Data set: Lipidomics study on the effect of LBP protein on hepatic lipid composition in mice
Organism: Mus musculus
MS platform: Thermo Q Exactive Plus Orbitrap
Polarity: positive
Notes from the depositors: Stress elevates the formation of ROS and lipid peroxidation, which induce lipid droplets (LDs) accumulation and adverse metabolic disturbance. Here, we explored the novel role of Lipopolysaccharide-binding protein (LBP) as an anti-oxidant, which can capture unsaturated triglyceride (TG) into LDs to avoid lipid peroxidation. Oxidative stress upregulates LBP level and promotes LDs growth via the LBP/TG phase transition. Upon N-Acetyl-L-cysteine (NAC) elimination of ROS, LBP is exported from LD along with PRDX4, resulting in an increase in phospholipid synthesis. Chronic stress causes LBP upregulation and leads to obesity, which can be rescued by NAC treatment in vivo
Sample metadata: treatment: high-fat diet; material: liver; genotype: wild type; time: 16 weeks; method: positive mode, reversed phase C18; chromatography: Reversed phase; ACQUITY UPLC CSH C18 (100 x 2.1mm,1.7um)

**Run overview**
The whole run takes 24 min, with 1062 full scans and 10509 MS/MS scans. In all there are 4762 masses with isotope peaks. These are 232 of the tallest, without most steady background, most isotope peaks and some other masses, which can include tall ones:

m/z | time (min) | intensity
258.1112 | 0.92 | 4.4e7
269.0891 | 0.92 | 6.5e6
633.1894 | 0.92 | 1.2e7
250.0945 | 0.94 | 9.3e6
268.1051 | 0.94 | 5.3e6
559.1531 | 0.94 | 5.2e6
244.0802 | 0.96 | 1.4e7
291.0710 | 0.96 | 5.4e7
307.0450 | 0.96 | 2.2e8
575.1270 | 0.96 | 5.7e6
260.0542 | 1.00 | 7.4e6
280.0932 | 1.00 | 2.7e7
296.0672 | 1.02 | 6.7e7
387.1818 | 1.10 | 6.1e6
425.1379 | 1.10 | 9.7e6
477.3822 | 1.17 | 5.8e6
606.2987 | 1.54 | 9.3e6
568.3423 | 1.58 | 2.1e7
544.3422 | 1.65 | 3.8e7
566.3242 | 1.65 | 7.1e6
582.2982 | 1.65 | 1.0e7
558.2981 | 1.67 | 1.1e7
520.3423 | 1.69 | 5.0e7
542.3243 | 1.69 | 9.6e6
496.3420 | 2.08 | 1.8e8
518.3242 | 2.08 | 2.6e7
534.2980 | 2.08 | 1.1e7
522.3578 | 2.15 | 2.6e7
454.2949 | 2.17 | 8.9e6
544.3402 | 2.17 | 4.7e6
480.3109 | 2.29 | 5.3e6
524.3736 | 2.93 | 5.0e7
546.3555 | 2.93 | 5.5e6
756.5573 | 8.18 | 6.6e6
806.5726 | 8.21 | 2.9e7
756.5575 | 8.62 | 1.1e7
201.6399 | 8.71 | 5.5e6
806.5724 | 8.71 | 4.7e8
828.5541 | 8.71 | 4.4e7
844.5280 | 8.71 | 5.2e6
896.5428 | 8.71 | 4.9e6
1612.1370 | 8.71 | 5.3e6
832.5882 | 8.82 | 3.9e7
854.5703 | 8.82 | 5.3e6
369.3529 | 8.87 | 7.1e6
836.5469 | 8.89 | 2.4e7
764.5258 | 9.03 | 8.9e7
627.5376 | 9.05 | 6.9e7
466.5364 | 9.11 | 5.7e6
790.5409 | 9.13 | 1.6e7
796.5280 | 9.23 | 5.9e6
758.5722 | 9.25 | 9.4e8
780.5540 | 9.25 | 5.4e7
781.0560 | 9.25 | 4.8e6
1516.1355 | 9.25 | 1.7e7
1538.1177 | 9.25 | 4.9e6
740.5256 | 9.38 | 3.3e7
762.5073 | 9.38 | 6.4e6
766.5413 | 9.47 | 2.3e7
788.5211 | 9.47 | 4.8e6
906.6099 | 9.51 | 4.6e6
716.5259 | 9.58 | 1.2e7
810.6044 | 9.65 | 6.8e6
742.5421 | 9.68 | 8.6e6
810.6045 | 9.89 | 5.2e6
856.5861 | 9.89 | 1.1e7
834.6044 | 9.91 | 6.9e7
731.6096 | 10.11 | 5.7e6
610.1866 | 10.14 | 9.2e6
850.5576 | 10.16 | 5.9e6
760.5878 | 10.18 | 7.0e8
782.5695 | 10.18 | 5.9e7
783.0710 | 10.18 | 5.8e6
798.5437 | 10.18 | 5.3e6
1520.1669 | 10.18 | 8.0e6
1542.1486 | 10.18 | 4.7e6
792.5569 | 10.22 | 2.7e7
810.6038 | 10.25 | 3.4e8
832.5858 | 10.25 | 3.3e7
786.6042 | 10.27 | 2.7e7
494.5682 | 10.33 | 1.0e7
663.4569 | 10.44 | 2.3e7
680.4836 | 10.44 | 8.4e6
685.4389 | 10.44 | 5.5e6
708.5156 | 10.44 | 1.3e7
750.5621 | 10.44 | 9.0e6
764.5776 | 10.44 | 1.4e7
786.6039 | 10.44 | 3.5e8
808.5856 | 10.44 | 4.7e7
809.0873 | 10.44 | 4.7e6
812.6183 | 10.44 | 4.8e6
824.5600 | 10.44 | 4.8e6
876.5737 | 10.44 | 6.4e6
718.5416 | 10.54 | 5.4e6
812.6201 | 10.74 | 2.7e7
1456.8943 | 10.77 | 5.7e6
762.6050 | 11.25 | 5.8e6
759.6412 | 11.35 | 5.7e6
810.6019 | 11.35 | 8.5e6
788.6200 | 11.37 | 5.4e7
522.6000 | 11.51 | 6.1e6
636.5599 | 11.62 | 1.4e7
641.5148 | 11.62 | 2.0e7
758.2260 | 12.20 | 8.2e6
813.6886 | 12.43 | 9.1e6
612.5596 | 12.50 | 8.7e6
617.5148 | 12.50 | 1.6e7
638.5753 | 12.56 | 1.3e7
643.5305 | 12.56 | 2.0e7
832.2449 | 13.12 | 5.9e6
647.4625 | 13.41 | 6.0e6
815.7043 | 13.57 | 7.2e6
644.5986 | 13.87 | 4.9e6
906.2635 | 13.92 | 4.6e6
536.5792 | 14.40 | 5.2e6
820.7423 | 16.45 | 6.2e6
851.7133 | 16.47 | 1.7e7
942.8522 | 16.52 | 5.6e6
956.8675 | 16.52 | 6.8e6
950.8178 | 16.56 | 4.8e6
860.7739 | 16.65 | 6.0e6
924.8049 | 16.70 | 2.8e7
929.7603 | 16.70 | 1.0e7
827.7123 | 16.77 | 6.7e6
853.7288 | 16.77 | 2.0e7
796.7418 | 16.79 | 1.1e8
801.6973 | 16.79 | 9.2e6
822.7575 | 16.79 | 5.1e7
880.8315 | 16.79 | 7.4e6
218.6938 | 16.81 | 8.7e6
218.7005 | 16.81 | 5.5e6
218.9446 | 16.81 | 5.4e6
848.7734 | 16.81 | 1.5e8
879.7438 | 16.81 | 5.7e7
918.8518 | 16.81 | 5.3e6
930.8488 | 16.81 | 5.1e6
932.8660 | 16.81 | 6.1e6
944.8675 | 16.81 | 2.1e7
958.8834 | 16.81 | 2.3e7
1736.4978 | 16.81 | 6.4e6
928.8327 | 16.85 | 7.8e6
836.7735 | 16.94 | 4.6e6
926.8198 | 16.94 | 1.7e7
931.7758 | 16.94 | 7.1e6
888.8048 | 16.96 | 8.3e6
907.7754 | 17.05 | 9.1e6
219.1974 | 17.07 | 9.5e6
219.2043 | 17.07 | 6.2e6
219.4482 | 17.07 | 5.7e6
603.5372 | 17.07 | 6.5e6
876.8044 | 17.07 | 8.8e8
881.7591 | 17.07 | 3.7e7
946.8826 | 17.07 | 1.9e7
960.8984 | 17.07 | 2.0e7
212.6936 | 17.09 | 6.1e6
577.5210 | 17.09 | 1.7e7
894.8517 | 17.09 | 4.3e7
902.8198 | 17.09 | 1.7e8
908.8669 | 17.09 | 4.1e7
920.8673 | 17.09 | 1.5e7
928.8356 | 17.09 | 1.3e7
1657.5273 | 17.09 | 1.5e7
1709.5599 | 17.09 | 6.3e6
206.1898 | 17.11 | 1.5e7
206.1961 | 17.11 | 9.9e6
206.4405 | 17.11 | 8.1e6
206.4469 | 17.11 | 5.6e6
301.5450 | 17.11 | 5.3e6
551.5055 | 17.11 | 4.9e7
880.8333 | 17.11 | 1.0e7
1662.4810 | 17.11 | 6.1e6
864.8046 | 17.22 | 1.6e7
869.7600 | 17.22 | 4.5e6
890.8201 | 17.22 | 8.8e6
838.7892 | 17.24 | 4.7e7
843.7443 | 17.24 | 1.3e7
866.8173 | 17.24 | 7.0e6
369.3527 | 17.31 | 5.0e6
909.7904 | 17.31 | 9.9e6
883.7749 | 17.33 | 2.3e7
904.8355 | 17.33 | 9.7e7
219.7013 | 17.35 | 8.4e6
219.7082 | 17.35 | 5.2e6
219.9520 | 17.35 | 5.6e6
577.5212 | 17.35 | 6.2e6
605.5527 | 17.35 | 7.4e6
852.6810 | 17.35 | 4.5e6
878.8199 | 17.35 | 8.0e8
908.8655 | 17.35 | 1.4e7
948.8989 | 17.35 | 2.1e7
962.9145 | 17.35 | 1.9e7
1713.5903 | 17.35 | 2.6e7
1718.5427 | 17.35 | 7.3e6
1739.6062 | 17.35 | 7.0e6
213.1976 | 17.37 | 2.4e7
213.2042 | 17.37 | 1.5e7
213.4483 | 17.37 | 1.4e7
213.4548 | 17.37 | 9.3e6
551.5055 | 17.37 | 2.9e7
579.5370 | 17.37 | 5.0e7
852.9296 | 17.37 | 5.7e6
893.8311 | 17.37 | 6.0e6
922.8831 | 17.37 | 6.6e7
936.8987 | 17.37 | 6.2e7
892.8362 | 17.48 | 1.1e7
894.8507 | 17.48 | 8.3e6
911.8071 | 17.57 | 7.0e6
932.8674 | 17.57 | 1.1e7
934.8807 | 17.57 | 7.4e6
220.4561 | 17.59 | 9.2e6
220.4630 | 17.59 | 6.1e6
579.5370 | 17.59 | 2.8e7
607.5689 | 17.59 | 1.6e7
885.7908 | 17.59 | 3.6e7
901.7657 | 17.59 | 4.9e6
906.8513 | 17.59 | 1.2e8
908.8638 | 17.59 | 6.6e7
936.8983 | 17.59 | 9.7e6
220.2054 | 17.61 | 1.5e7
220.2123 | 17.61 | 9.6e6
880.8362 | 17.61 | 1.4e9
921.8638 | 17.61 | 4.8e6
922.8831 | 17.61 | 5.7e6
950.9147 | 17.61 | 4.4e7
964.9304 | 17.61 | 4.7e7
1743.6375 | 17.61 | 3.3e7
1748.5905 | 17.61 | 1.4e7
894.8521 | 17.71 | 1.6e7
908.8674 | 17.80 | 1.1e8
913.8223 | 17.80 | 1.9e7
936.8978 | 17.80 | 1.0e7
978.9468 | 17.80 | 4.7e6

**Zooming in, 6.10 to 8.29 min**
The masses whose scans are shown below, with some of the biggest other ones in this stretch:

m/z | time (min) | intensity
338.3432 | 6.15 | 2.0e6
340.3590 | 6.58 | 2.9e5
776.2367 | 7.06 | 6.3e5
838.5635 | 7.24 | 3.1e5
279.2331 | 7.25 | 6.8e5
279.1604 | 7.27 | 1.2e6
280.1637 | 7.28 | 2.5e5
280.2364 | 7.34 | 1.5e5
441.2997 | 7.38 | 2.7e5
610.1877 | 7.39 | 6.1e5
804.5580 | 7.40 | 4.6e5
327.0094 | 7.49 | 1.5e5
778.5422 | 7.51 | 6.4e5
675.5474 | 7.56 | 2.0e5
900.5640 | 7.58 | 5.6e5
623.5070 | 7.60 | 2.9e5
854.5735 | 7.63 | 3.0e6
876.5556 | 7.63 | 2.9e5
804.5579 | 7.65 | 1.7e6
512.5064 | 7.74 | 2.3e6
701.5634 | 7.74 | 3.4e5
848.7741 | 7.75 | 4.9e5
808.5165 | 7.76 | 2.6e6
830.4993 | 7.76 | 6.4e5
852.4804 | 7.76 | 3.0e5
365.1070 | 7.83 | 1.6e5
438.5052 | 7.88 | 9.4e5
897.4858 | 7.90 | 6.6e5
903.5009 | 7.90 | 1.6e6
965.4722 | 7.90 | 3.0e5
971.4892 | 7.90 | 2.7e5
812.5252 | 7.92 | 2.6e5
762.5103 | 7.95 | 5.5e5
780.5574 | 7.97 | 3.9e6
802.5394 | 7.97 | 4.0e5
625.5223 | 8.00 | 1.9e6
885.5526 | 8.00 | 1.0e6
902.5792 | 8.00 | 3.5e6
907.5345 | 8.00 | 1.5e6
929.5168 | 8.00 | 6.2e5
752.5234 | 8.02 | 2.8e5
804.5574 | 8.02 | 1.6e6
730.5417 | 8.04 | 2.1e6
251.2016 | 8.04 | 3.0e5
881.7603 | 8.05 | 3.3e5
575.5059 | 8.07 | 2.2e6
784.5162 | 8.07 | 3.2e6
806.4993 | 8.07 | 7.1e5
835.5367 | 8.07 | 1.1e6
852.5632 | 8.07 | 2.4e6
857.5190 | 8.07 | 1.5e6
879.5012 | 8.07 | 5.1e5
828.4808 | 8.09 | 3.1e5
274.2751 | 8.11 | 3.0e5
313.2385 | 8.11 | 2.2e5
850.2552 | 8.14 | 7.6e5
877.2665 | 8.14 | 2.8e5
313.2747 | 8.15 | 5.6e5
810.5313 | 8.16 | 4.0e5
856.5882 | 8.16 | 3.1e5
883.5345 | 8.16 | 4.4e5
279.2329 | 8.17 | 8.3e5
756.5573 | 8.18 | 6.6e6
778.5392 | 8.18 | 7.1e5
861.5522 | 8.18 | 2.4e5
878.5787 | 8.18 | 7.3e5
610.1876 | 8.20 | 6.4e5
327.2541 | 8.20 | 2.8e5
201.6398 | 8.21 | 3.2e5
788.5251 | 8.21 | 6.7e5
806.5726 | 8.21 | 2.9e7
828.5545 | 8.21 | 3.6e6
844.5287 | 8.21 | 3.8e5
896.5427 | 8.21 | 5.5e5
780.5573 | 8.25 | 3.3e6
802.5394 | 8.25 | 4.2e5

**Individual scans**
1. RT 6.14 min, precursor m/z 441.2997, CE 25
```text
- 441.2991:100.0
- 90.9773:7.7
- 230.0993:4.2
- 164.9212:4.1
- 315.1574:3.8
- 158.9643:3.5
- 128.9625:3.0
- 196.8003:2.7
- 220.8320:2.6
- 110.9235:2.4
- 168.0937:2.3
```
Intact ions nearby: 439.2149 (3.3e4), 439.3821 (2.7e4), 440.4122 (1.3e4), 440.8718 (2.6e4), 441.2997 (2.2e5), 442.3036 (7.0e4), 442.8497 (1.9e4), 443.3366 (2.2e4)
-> Ion formula C26H42NaO4+; adduct and structure open. A better scan would help confirm this.

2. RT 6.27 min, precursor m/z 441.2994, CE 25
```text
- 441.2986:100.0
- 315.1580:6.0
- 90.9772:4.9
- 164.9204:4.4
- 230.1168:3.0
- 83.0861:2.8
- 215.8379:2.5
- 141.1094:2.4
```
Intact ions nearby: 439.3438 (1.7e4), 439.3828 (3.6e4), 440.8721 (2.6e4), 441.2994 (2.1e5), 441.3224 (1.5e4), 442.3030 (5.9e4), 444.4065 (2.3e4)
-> C26H42NaO4+; most likely C26H42O4 as [M+Na]+. No structure assigned.

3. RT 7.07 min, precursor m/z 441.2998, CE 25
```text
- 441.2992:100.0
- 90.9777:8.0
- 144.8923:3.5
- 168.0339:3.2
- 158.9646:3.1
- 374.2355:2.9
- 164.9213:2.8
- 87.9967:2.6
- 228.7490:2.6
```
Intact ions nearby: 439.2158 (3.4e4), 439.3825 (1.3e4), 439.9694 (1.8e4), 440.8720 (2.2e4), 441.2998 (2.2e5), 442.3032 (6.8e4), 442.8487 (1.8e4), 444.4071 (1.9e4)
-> Ion formula C26H42NaO4+; adduct and structure open. A better scan would help confirm this.

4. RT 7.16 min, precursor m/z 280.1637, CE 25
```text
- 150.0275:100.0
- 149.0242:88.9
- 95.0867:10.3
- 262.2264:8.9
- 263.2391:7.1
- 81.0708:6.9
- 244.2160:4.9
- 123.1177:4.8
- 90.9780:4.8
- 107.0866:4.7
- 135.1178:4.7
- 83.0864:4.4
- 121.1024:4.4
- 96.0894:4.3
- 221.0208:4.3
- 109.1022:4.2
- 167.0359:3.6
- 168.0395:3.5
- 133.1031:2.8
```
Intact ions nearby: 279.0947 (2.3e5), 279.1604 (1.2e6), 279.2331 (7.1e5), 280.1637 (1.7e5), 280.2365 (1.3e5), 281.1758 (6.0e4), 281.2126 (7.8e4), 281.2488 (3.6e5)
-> Ion formula C16H23O4+; adduct and structure open. The selected precursor is its M+1 isotope peak. The spectrum may be mixed.

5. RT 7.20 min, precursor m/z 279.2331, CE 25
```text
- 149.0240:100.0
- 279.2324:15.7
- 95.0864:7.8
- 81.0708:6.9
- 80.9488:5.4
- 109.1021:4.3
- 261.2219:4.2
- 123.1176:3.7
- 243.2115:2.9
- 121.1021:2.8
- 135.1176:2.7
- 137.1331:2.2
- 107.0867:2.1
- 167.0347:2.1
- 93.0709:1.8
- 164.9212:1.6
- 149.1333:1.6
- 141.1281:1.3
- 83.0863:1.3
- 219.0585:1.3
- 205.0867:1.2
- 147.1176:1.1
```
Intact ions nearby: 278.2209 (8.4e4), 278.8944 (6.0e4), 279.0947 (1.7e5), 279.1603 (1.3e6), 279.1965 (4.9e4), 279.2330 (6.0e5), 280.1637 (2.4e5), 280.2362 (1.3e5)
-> Ion formula C18H31O2+; adduct and structure open. May be an in-source fragment. Some main peaks are unassigned, so the spectrum may be mixed. The spectrum may be mixed.

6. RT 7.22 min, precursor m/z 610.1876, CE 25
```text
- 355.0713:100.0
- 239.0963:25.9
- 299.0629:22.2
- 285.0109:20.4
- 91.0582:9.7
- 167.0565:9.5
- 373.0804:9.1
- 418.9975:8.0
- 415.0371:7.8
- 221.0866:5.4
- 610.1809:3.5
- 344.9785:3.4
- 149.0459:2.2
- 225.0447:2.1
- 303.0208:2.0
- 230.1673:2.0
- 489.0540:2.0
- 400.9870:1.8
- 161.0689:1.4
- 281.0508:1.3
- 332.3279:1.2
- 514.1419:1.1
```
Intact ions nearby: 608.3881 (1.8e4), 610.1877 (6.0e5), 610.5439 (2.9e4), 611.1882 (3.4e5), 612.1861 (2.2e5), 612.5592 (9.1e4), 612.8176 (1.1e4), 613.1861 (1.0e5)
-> Reads as siloxane background ion. Estimated probability 0.95.

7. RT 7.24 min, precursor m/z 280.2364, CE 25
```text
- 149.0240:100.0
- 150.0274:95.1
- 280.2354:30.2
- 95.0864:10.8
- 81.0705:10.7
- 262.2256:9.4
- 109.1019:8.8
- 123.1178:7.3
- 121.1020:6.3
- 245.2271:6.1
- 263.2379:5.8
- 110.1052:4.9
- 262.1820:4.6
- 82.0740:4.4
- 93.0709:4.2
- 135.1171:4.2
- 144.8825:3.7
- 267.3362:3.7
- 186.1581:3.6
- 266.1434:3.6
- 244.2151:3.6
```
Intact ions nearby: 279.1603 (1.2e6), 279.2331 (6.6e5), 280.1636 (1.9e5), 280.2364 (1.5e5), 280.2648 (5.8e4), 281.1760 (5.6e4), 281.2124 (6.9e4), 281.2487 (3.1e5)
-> Ion formula C18H31O2+; adduct and structure open. The selected precursor is its M+1 isotope peak. The spectrum may be mixed.

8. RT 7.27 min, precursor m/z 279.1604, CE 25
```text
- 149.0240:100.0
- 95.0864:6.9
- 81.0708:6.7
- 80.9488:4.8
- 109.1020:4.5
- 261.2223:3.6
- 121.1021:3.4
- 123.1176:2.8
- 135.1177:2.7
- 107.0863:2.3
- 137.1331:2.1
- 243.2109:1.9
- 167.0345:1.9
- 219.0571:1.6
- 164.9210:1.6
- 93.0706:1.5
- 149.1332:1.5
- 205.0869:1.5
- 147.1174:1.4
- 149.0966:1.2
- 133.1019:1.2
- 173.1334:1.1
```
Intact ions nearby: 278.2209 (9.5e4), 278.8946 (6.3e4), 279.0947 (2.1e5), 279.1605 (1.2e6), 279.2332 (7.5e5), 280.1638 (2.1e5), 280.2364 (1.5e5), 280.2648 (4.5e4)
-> C16H23O4+; most likely C16H22O4 as [M+H]+. No structure assigned. Estimated probability 0.94.
Peaks:
  m/z 81.0708 C6H9+
  m/z 95.0864 C7H11+
  m/z 109.1020 C8H13+
  m/z 149.0240 C8H5O3+

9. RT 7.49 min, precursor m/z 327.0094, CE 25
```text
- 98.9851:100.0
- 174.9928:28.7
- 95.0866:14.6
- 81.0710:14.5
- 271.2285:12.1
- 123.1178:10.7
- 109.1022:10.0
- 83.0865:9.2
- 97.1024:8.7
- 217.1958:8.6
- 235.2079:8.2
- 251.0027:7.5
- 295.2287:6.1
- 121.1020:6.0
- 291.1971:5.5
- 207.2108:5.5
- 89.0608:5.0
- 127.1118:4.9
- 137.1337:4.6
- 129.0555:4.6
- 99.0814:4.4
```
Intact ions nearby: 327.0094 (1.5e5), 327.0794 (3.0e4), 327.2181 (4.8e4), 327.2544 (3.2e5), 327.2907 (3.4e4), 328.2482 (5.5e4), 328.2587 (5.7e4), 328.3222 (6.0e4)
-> Ion formula C9H19Cl3O4P+; adduct and structure open. The spectrum may be mixed.

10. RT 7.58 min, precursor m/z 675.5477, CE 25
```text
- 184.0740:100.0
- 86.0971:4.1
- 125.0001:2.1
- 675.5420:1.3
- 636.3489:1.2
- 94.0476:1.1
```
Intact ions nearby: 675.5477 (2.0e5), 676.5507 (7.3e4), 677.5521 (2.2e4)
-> SM 32:1;O2, C37H75N2O6P, [M+H]+; sphingomyelin by its class-specific fragments. Only the total of carbons and double bonds is known.
Peaks:
  m/z 86.0971 C5H12N+
  m/z 184.0740 C5H15NO4P+
  m/z 675.5420 C37H76N2O6P+ precursor

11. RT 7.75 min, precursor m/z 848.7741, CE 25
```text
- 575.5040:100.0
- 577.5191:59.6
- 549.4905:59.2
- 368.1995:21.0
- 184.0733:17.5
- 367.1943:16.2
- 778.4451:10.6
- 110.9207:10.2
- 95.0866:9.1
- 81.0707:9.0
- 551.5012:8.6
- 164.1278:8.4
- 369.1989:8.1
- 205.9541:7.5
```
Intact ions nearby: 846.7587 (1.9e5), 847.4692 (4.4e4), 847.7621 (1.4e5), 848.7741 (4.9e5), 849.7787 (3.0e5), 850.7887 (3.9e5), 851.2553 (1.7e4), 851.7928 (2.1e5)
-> Ion formula C53H102NO6+; adduct and structure open. A better scan would help confirm this.

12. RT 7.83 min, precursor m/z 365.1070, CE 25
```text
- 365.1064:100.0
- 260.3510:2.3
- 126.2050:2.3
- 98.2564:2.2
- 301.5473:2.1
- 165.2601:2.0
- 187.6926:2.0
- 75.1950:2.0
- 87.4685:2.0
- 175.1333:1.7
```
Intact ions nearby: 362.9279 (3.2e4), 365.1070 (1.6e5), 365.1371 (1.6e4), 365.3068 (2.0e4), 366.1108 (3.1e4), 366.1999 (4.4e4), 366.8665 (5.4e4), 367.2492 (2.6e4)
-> Ion formula C12H22NaO11+; adduct and structure open. A better scan would help confirm this.

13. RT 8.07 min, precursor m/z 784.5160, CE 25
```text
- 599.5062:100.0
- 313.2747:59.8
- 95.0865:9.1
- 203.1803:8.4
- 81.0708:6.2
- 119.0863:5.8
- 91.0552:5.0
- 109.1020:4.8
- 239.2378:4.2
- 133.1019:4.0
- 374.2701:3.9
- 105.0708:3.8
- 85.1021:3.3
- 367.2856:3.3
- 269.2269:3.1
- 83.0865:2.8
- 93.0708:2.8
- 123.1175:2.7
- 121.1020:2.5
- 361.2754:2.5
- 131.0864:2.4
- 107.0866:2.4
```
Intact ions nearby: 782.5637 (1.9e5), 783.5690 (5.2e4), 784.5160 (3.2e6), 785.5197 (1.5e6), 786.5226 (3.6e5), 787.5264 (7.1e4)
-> phosphatidylserine; PS 36:4; C42H74NO10P; [M+H]+.
Peaks:
  m/z 81.0708 C6H9+
  m/z 91.0552 C7H7+
  m/z 95.0865 C7H11+
  m/z 109.1020 C8H13+
  m/z 119.0863 C9H11+
  m/z 133.1019 C10H13+
  m/z 203.1803 C15H23+
  m/z 599.5062 C39H67O4+

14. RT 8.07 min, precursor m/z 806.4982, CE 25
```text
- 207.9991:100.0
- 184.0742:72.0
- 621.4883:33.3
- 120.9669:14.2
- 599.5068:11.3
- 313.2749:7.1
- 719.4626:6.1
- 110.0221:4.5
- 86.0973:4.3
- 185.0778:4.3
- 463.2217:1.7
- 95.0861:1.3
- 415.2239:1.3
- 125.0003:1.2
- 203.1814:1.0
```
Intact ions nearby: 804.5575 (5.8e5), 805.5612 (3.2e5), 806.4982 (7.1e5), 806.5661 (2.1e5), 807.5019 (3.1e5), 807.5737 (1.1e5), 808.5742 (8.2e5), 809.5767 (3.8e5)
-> Comes out with scan 13, and the two masses fit one molecule, C42H74NO10P, as [M+H]+ there and [M+Na]+ here. [M+Na]+ of PS 36:4, C42H74NO10P. This ion alone may not settle the call. Estimated probability 0.91.
Peaks:
  m/z 86.0973 C5H12N+
  m/z 110.0221 C3H5NNaO2+
  m/z 207.9991 C3H8NNaO6P+

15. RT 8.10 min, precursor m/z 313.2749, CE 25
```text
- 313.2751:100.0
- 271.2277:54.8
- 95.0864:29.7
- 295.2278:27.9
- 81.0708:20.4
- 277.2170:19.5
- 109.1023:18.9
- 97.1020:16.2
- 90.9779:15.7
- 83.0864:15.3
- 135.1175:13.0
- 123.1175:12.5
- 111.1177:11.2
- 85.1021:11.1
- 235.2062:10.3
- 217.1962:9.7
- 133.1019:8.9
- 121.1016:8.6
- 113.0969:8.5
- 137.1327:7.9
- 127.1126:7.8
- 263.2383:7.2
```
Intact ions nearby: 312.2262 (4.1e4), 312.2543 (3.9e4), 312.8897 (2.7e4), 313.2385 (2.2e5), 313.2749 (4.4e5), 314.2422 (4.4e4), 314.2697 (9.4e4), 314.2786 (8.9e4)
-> Ion formula C19H37O3+; adduct and structure open. Estimated probability 0.99.
Peaks:
  m/z 81.0708 C6H9+
  m/z 83.0864 C6H11+
  m/z 85.1021 C6H13+
  m/z 95.0864 C7H11+
  m/z 97.1020 C7H13+
  m/z 109.1023 C8H13+
  m/z 111.1177 C8H15+
  m/z 113.0969 C7H13O+
  m/z 121.1016 C9H13+
  m/z 123.1175 C9H15+
  m/z 127.1126 C8H15O+
  m/z 133.1019 C10H13+
  m/z 135.1175 C10H15+
  m/z 137.1327 C10H17+
  m/z 217.1962 C16H25+
  m/z 263.2383 C18H31O+
  m/z 313.2751 C19H37O3+ precursor

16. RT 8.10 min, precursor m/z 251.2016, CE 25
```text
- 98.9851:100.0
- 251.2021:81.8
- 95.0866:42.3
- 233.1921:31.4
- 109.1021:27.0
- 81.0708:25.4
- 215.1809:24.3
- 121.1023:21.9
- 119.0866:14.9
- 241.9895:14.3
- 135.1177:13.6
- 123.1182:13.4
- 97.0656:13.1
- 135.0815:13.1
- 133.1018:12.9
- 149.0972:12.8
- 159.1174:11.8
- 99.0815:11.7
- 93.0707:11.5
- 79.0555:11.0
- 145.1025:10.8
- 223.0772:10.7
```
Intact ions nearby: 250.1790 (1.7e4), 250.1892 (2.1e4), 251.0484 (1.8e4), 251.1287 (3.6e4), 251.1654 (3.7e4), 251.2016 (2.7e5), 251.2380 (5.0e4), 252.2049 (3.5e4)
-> Ion formula C16H27O2+; adduct and structure open. Estimated probability 1.00.
Peaks:
  m/z 79.0555 C6H7+
  m/z 81.0708 C6H9+
  m/z 93.0707 C7H9+
  m/z 95.0866 C7H11+
  m/z 97.0656 C6H9O+
  m/z 99.0815 C6H11O+
  m/z 109.1021 C8H13+
  m/z 119.0866 C9H11+
  m/z 121.1023 C9H13+
  m/z 123.1182 C9H15+
  m/z 133.1018 C10H13+
  m/z 135.0815 C9H11O+
  m/z 135.1177 C10H15+
  m/z 149.0972 C10H13O+
  m/z 215.1809 C16H23+ (loss of 2 H2O)
  m/z 233.1921 C16H25O+ (loss of H2O)
  m/z 251.2021 C16H27O2+ precursor

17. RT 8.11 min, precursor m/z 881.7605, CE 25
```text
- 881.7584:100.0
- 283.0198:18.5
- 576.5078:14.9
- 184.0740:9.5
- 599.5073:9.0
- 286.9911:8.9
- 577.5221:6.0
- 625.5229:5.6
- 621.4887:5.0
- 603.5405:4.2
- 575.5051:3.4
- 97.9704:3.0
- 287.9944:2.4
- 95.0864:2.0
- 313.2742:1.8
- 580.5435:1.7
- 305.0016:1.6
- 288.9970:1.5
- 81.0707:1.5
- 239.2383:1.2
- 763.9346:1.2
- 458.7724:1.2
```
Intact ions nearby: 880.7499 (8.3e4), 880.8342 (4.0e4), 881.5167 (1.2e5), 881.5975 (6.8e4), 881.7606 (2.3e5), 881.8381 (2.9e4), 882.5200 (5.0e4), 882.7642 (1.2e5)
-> Low-mass fragments fit 95.0864 C7H11+, 81.0707 C6H9+.

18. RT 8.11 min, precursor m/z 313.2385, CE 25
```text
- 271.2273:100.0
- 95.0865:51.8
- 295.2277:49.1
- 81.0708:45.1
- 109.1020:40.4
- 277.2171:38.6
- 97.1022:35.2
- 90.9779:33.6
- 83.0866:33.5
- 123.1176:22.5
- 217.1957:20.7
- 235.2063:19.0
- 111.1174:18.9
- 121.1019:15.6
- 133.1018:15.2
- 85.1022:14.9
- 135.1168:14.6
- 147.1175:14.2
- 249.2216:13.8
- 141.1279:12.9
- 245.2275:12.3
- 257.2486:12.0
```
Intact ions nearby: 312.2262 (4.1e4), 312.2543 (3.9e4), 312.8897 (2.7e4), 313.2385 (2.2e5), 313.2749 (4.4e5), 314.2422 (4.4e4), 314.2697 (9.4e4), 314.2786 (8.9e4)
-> Ion formula C18H33O4+; adduct and structure open. Estimated probability 0.98. The spectrum may be mixed.
Peaks:
  m/z 81.0708 C6H9+
  m/z 83.0866 C6H11+
  m/z 85.1022 C6H13+
  m/z 95.0865 C7H11+
  m/z 97.1022 C7H13+
  m/z 109.1020 C8H13+
  m/z 111.1174 C8H15+
  m/z 121.1019 C9H13+
  m/z 123.1176 C9H15+
  m/z 133.1018 C10H13+
  m/z 141.1279 C9H17O+
  m/z 147.1175 C11H15+

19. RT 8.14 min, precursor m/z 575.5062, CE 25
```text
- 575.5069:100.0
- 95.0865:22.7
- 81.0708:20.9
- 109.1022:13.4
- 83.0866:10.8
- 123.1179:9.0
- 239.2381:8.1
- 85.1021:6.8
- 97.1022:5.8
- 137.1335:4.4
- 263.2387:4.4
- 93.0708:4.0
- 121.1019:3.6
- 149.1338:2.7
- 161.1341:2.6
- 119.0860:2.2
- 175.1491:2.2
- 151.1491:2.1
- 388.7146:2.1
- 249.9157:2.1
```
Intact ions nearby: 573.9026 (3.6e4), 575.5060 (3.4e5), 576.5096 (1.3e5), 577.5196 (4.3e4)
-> Tentative composition C37H67O4+. This spectrum alone may not be enough to confirm it. Estimated probability 0.77.
Peaks:
  m/z 81.0708 C6H9+
  m/z 83.0866 C6H11+
  m/z 85.1021 C6H13+
  m/z 93.0708 C7H9+
  m/z 95.0865 C7H11+
  m/z 97.1022 C7H13+
  m/z 109.1022 C8H13+
  m/z 119.0860 C9H11+
  m/z 121.1019 C9H13+
  m/z 123.1179 C9H15+
  m/z 137.1335 C10H17+
  m/z 149.1338 C11H17+
  m/z 151.1491 C11H19+
  m/z 161.1341 C12H17+
  m/z 175.1491 C13H19+
  m/z 239.2381 C16H31O+
  m/z 263.2387 C18H31O+
  m/z 575.5069 C37H67O4+ precursor

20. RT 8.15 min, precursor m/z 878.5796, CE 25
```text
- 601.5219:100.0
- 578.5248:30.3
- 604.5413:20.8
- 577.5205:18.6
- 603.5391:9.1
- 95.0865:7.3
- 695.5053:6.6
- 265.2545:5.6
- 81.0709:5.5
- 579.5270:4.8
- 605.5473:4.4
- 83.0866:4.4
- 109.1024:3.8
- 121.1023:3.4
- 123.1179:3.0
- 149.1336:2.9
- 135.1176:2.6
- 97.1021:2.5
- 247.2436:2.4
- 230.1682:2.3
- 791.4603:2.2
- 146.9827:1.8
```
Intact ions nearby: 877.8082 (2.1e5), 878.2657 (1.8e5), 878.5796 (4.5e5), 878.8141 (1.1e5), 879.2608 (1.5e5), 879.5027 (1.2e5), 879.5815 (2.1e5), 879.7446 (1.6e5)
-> Level 3: PI 36:3 | C45H81O13P | [M+NH4]+. Sum composition; the individual chains are not resolved.
Peaks:
  m/z 81.0709 C6H9+
  m/z 83.0866 C6H11+
  m/z 95.0865 C7H11+
  m/z 265.2545 C18H33O+
  m/z 601.5219 C39H69O4+
  m/z 603.5391 C39H71O4+
  m/z 695.5053 C40H72O7P+

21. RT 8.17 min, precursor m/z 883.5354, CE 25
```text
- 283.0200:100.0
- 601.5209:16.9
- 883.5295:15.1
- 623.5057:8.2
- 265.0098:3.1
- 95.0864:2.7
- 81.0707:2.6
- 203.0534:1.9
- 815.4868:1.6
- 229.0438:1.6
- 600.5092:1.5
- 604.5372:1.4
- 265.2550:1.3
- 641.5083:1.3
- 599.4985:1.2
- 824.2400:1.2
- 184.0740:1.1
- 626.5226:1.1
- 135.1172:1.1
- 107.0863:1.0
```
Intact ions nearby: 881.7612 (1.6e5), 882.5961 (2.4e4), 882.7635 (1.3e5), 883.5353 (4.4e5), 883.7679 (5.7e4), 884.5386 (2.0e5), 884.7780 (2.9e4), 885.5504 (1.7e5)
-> Comes out with scan 20, and together they fit one molecule, C45H81O13P, as [M+NH4]+ there and [M+Na]+ here. The ion is then C45H81NaO13P+.

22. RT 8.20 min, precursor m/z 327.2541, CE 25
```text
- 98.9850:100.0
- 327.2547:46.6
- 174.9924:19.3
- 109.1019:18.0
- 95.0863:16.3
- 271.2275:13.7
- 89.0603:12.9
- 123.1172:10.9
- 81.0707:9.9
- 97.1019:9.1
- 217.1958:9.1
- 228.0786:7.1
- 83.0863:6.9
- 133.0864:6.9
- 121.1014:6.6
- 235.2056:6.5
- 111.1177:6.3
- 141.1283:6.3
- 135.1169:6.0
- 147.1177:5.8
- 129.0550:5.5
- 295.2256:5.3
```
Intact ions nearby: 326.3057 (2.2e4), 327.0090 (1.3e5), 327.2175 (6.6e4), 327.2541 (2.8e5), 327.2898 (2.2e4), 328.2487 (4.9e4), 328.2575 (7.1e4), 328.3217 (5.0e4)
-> Ion formula C19H35O4+; adduct and structure open. A better scan would help confirm this.

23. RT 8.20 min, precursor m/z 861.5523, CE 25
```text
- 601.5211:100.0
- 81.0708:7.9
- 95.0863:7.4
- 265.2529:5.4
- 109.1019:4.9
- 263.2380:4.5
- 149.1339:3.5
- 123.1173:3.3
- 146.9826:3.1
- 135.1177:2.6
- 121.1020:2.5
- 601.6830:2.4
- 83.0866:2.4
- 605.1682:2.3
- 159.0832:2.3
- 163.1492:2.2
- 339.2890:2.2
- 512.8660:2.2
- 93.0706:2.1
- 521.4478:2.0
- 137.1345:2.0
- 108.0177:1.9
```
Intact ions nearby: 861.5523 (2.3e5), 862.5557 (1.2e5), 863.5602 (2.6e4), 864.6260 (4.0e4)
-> Appears at about the same time as scan 20, and together they fit one molecule, C45H81O13P, as [M+NH4]+ there and [M+H]+ here. So this ion is probably C45H82O13P+.

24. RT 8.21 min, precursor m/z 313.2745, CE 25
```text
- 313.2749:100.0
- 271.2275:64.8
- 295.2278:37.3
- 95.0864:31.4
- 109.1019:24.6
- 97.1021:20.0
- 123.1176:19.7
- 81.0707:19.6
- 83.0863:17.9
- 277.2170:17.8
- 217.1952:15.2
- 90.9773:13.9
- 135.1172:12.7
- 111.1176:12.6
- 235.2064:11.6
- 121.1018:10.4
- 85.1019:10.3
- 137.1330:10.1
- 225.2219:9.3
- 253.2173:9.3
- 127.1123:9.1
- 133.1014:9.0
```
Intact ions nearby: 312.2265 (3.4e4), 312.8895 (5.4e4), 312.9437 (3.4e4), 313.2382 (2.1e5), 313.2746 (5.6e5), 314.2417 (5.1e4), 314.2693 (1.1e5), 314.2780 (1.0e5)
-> Ion formula C19H37O3+; adduct and structure open. Estimated probability 0.99.
Peaks:
  m/z 81.0707 C6H9+
  m/z 83.0863 C6H11+
  m/z 85.1019 C6H13+
  m/z 95.0864 C7H11+
  m/z 97.1021 C7H13+
  m/z 109.1019 C8H13+
  m/z 111.1176 C8H15+
  m/z 121.1018 C9H13+
  m/z 123.1176 C9H15+
  m/z 127.1123 C8H15O+
  m/z 133.1014 C10H13+
  m/z 135.1172 C10H15+
  m/z 137.1330 C10H17+
  m/z 253.2173 C16H29O2+ (loss of C3H8O)
  m/z 313.2749 C19H37O3+ precursor

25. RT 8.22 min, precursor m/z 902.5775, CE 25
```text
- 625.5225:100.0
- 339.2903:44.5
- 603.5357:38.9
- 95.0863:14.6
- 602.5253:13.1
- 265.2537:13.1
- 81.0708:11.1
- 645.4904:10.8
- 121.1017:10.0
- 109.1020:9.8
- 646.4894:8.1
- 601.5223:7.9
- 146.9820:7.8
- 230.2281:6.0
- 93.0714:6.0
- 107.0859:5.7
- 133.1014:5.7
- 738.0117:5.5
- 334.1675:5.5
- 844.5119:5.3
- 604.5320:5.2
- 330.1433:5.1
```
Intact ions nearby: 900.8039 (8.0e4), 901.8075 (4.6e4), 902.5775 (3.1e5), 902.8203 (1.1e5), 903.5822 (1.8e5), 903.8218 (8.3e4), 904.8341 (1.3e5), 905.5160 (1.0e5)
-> C47H85NO13P+; most likely C47H81O13P as [M+NH4]+. No structure assigned. Estimated probability 0.78.
Peaks:
  m/z 81.0708 C6H9+
  m/z 93.0714 C7H9+
  m/z 95.0863 C7H11+
  m/z 107.0859 C8H11+
  m/z 109.1020 C8H13+
  m/z 121.1017 C9H13+
  m/z 133.1014 C10H13+
  m/z 334.1675 C18H24NO5+
  m/z 601.5223 C39H69O4+
  m/z 645.4904 C36H70O7P+

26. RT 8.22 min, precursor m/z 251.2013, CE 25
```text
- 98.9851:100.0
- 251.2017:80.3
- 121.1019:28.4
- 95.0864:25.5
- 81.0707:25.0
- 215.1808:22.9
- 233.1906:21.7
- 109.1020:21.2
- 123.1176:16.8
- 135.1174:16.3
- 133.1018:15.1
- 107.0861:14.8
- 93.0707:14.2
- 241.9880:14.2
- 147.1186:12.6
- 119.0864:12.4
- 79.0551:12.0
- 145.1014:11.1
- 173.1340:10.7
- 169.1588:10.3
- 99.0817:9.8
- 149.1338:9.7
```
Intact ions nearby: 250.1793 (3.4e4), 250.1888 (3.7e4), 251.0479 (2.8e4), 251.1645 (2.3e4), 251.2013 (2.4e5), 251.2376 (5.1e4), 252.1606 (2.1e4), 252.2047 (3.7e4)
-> Ion formula C16H27O2+; adduct and structure open. Estimated probability 1.00.
Peaks:
  m/z 79.0551 C6H7+
  m/z 81.0707 C6H9+
  m/z 93.0707 C7H9+
  m/z 95.0864 C7H11+
  m/z 99.0817 C6H11O+
  m/z 107.0861 C8H11+
  m/z 109.1020 C8H13+
  m/z 119.0864 C9H11+
  m/z 121.1019 C9H13+
  m/z 123.1176 C9H15+
  m/z 133.1018 C10H13+
  m/z 135.1174 C10H15+
  m/z 147.1186 C11H15+
  m/z 149.1338 C11H17+
  m/z 173.1340 C13H17+
  m/z 215.1808 C16H23+ (loss of 2 H2O)
  m/z 251.2017 C16H27O2+ precursor

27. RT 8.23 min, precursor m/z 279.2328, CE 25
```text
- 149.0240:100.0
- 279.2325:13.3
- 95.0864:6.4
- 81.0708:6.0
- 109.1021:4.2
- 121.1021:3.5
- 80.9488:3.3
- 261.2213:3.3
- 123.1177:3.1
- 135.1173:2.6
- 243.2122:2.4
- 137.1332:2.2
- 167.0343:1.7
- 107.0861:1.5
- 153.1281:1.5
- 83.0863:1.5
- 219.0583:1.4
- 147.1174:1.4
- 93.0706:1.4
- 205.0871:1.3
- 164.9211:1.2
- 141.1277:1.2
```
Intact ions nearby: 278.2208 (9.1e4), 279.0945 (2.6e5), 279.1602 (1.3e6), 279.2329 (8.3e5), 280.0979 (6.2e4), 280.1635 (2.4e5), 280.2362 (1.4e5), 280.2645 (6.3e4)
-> Ion formula C18H31O2+; adduct and structure open. Some main peaks are unassigned, so the spectrum may be mixed. The spectrum may be mixed.

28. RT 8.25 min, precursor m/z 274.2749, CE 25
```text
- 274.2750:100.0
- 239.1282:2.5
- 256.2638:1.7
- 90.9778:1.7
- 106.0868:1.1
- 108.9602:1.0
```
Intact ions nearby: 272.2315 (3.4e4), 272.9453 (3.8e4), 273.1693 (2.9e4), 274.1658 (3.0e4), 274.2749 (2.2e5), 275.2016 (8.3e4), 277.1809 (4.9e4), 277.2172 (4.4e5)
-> Tentative composition C16H36NO2+. A better scan would help confirm this.

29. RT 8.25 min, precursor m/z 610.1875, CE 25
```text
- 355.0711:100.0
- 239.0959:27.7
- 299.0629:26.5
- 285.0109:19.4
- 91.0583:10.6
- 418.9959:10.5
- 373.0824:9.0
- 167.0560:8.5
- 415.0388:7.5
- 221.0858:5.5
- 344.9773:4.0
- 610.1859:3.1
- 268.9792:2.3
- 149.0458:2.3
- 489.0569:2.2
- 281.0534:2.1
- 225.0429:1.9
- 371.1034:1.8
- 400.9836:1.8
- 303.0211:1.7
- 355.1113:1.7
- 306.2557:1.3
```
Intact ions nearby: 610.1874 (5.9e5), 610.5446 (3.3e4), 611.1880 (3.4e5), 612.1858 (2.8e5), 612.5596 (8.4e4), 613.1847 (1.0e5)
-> Reads as siloxane background ion. Estimated probability 0.95.

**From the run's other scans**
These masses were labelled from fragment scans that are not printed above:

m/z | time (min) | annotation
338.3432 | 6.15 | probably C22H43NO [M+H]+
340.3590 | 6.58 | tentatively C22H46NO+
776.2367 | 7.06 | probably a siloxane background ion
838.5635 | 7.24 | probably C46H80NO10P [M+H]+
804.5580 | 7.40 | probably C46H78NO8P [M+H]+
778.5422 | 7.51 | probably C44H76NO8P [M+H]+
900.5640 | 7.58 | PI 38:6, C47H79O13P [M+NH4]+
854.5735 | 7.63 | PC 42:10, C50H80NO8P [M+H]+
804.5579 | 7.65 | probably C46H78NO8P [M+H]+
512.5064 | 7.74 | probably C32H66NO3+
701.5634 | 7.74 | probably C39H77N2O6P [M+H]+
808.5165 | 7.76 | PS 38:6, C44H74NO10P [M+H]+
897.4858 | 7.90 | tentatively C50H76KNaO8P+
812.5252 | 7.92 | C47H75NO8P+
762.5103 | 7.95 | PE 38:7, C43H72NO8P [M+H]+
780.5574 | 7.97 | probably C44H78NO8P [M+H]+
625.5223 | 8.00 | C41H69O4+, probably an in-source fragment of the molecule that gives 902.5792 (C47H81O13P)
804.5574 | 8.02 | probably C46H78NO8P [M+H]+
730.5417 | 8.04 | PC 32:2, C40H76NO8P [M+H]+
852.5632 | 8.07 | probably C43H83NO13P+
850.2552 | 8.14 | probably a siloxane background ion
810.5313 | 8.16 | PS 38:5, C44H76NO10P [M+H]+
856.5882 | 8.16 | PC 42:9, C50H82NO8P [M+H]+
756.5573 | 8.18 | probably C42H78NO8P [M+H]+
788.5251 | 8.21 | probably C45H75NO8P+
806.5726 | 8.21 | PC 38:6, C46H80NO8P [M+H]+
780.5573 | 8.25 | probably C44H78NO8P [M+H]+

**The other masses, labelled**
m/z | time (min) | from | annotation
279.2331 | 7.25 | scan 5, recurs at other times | probably C18H31O2+ (the spectrum may be mixed) (perhaps background, or a peak's tail)
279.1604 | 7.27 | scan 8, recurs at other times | probably C16H22O4 [M+H]+ (perhaps background, or a peak's tail)
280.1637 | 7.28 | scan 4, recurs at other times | perhaps an isotope peak of C16H23O4+ (perhaps background, or a peak's tail)
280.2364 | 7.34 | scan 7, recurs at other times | perhaps an isotope peak of C18H31O2+ (perhaps background, or a peak's tail)
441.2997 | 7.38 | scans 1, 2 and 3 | probably C26H42O4 [M+Na]+
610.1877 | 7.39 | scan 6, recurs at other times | probably a siloxane background ion (perhaps background, or a peak's tail)
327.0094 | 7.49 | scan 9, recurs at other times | probably C9H19Cl3O4P+ (the spectrum may be mixed) (perhaps background, or a peak's tail)
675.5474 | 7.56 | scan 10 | SM 32:1;O2, C37H75N2O6P [M+H]+
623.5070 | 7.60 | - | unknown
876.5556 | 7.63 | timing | probably [M+Na]+ of the molecule that gives 854.5735 (PC 42:10)
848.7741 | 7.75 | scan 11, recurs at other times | probably C53H102NO6+ (perhaps background, or a peak's tail)
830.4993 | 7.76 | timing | probably [M+Na]+ of the molecule that gives 808.5165 (PS 38:6)
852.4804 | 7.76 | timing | probably [M+2Na-H]+ of the molecule that gives 808.5165 (PS 38:6)
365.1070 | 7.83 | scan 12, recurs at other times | probably C12H22NaO11+ (perhaps background, or a peak's tail)
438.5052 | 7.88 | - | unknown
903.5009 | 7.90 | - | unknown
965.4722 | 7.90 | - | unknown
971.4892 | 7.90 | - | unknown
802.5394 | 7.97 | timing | probably [M+Na]+ of the molecule that gives 780.5574 (C44H78NO8P)
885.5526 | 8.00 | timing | probably [M+H]+ of the molecule that gives 902.5792 (C47H81O13P)
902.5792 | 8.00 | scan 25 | probably C47H81O13P [M+NH4]+
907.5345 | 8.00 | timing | probably [M+Na]+ of the molecule that gives 902.5792 (C47H81O13P)
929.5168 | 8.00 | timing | probably [M+2Na-H]+ of the molecule that gives 902.5792 (C47H81O13P)
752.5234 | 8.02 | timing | probably [M+Na]+ of the molecule that gives 730.5417 (PC 32:2)
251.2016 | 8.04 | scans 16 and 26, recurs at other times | C16H27O2+ (perhaps background, or a peak's tail)
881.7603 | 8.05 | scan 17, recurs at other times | unknown (perhaps background, or a peak's tail)
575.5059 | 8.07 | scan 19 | tentatively C37H67O4+
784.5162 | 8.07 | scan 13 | PS 36:4, C42H74NO10P [M+H]+
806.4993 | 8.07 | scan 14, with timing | probably [M+Na]+ of the molecule that gives 784.5162 (PS 36:4)
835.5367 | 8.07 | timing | probably [M+H]+ of the molecule that gives 852.5632 (C43H79O13P)
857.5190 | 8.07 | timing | probably [M+Na]+ of the molecule that gives 852.5632 (C43H79O13P)
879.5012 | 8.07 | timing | probably [M+2Na-H]+ of the molecule that gives 852.5632 (C43H79O13P)
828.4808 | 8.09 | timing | probably [M+2Na-H]+ of the molecule that gives 784.5162 (PS 36:4)
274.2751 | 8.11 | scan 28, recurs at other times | tentatively C16H36NO2+ (perhaps background, or a peak's tail)
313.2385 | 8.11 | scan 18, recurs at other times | C18H33O4+ (the spectrum may be mixed) (perhaps background, or a peak's tail)
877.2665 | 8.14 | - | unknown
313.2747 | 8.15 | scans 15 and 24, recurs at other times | C19H37O3+ (perhaps background, or a peak's tail)
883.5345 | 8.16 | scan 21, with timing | probably [M+Na]+ of the molecule that gives 878.5787 (PI 36:3)
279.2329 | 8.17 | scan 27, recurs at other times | probably C18H31O2+ (the spectrum may be mixed) (perhaps background, or a peak's tail)
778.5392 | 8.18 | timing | probably [M+Na]+ of the molecule that gives 756.5573 (C42H78NO8P)
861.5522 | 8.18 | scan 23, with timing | probably [M+H]+ of the molecule that gives 878.5787 (PI 36:3)
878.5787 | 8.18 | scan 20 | PI 36:3, C45H81O13P [M+NH4]+
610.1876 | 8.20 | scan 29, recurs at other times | probably a siloxane background ion (perhaps background, or a peak's tail)
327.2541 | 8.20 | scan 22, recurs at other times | probably C19H35O4+ (perhaps background, or a peak's tail)
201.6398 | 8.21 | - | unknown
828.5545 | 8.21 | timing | probably [M+Na]+ of the molecule that gives 806.5726 (PC 38:6)
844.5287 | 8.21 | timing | probably [M+K]+ of the molecule that gives 806.5726 (PC 38:6)
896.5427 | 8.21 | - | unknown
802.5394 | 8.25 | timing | probably [M+Na]+ of the molecule that gives 780.5573 (C44H78NO8P)

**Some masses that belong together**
- At 7.63 min, 2 masses probably come from one molecule, PC 42:10 (C50H80NO8P): 854.5735 [M+H]+ and 876.5556 [M+Na]+.
- At 7.76 min, 3 masses probably come from one molecule, PS 38:6 (C44H74NO10P): 808.5165 [M+H]+, 830.4993 [M+Na]+ and 852.4804 [M+2Na-H]+.
- At 7.97 min, 2 masses probably come from one molecule, C44H78NO8P: 780.5574 [M+H]+ and 802.5394 [M+Na]+.
- At 8.00 min, 5 masses probably come from one molecule, C47H81O13P: 902.5792 [M+NH4]+, 885.5526 [M+H]+, 907.5345 [M+Na]+, 929.5168 [M+2Na-H]+ and 625.5223 fragment.
- At 8.04 min, 2 masses probably come from one molecule, PC 32:2 (C40H76NO8P): 730.5417 [M+H]+ and 752.5234 [M+Na]+.
- At 8.07 min, 3 masses probably come from one molecule, PS 36:4 (C42H74NO10P): 784.5162 [M+H]+, 806.4993 [M+Na]+ and 828.4808 [M+2Na-H]+.
- At 8.07 min, 4 masses probably come from one molecule, C43H79O13P: 852.5632 [M+NH4]+, 835.5367 [M+H]+, 857.5190 [M+Na]+ and 879.5012 [M+2Na-H]+.
- At 8.18 min, 3 masses probably come from one molecule, PI 36:3 (C45H81O13P): 878.5787 [M+NH4]+, 861.5522 [M+H]+ and 883.5345 [M+Na]+.
- At 8.18 min, 2 masses probably come from one molecule, C42H78NO8P: 756.5573 [M+H]+ and 778.5392 [M+Na]+.
- At 8.21 min, 3 masses probably come from one molecule, PC 38:6 (C46H80NO8P): 806.5726 [M+H]+, 828.5545 [M+Na]+ and 844.5287 [M+K]+.
- At 8.25 min, 2 masses probably come from one molecule, C44H78NO8P: 780.5573 [M+H]+ and 802.5394 [M+Na]+.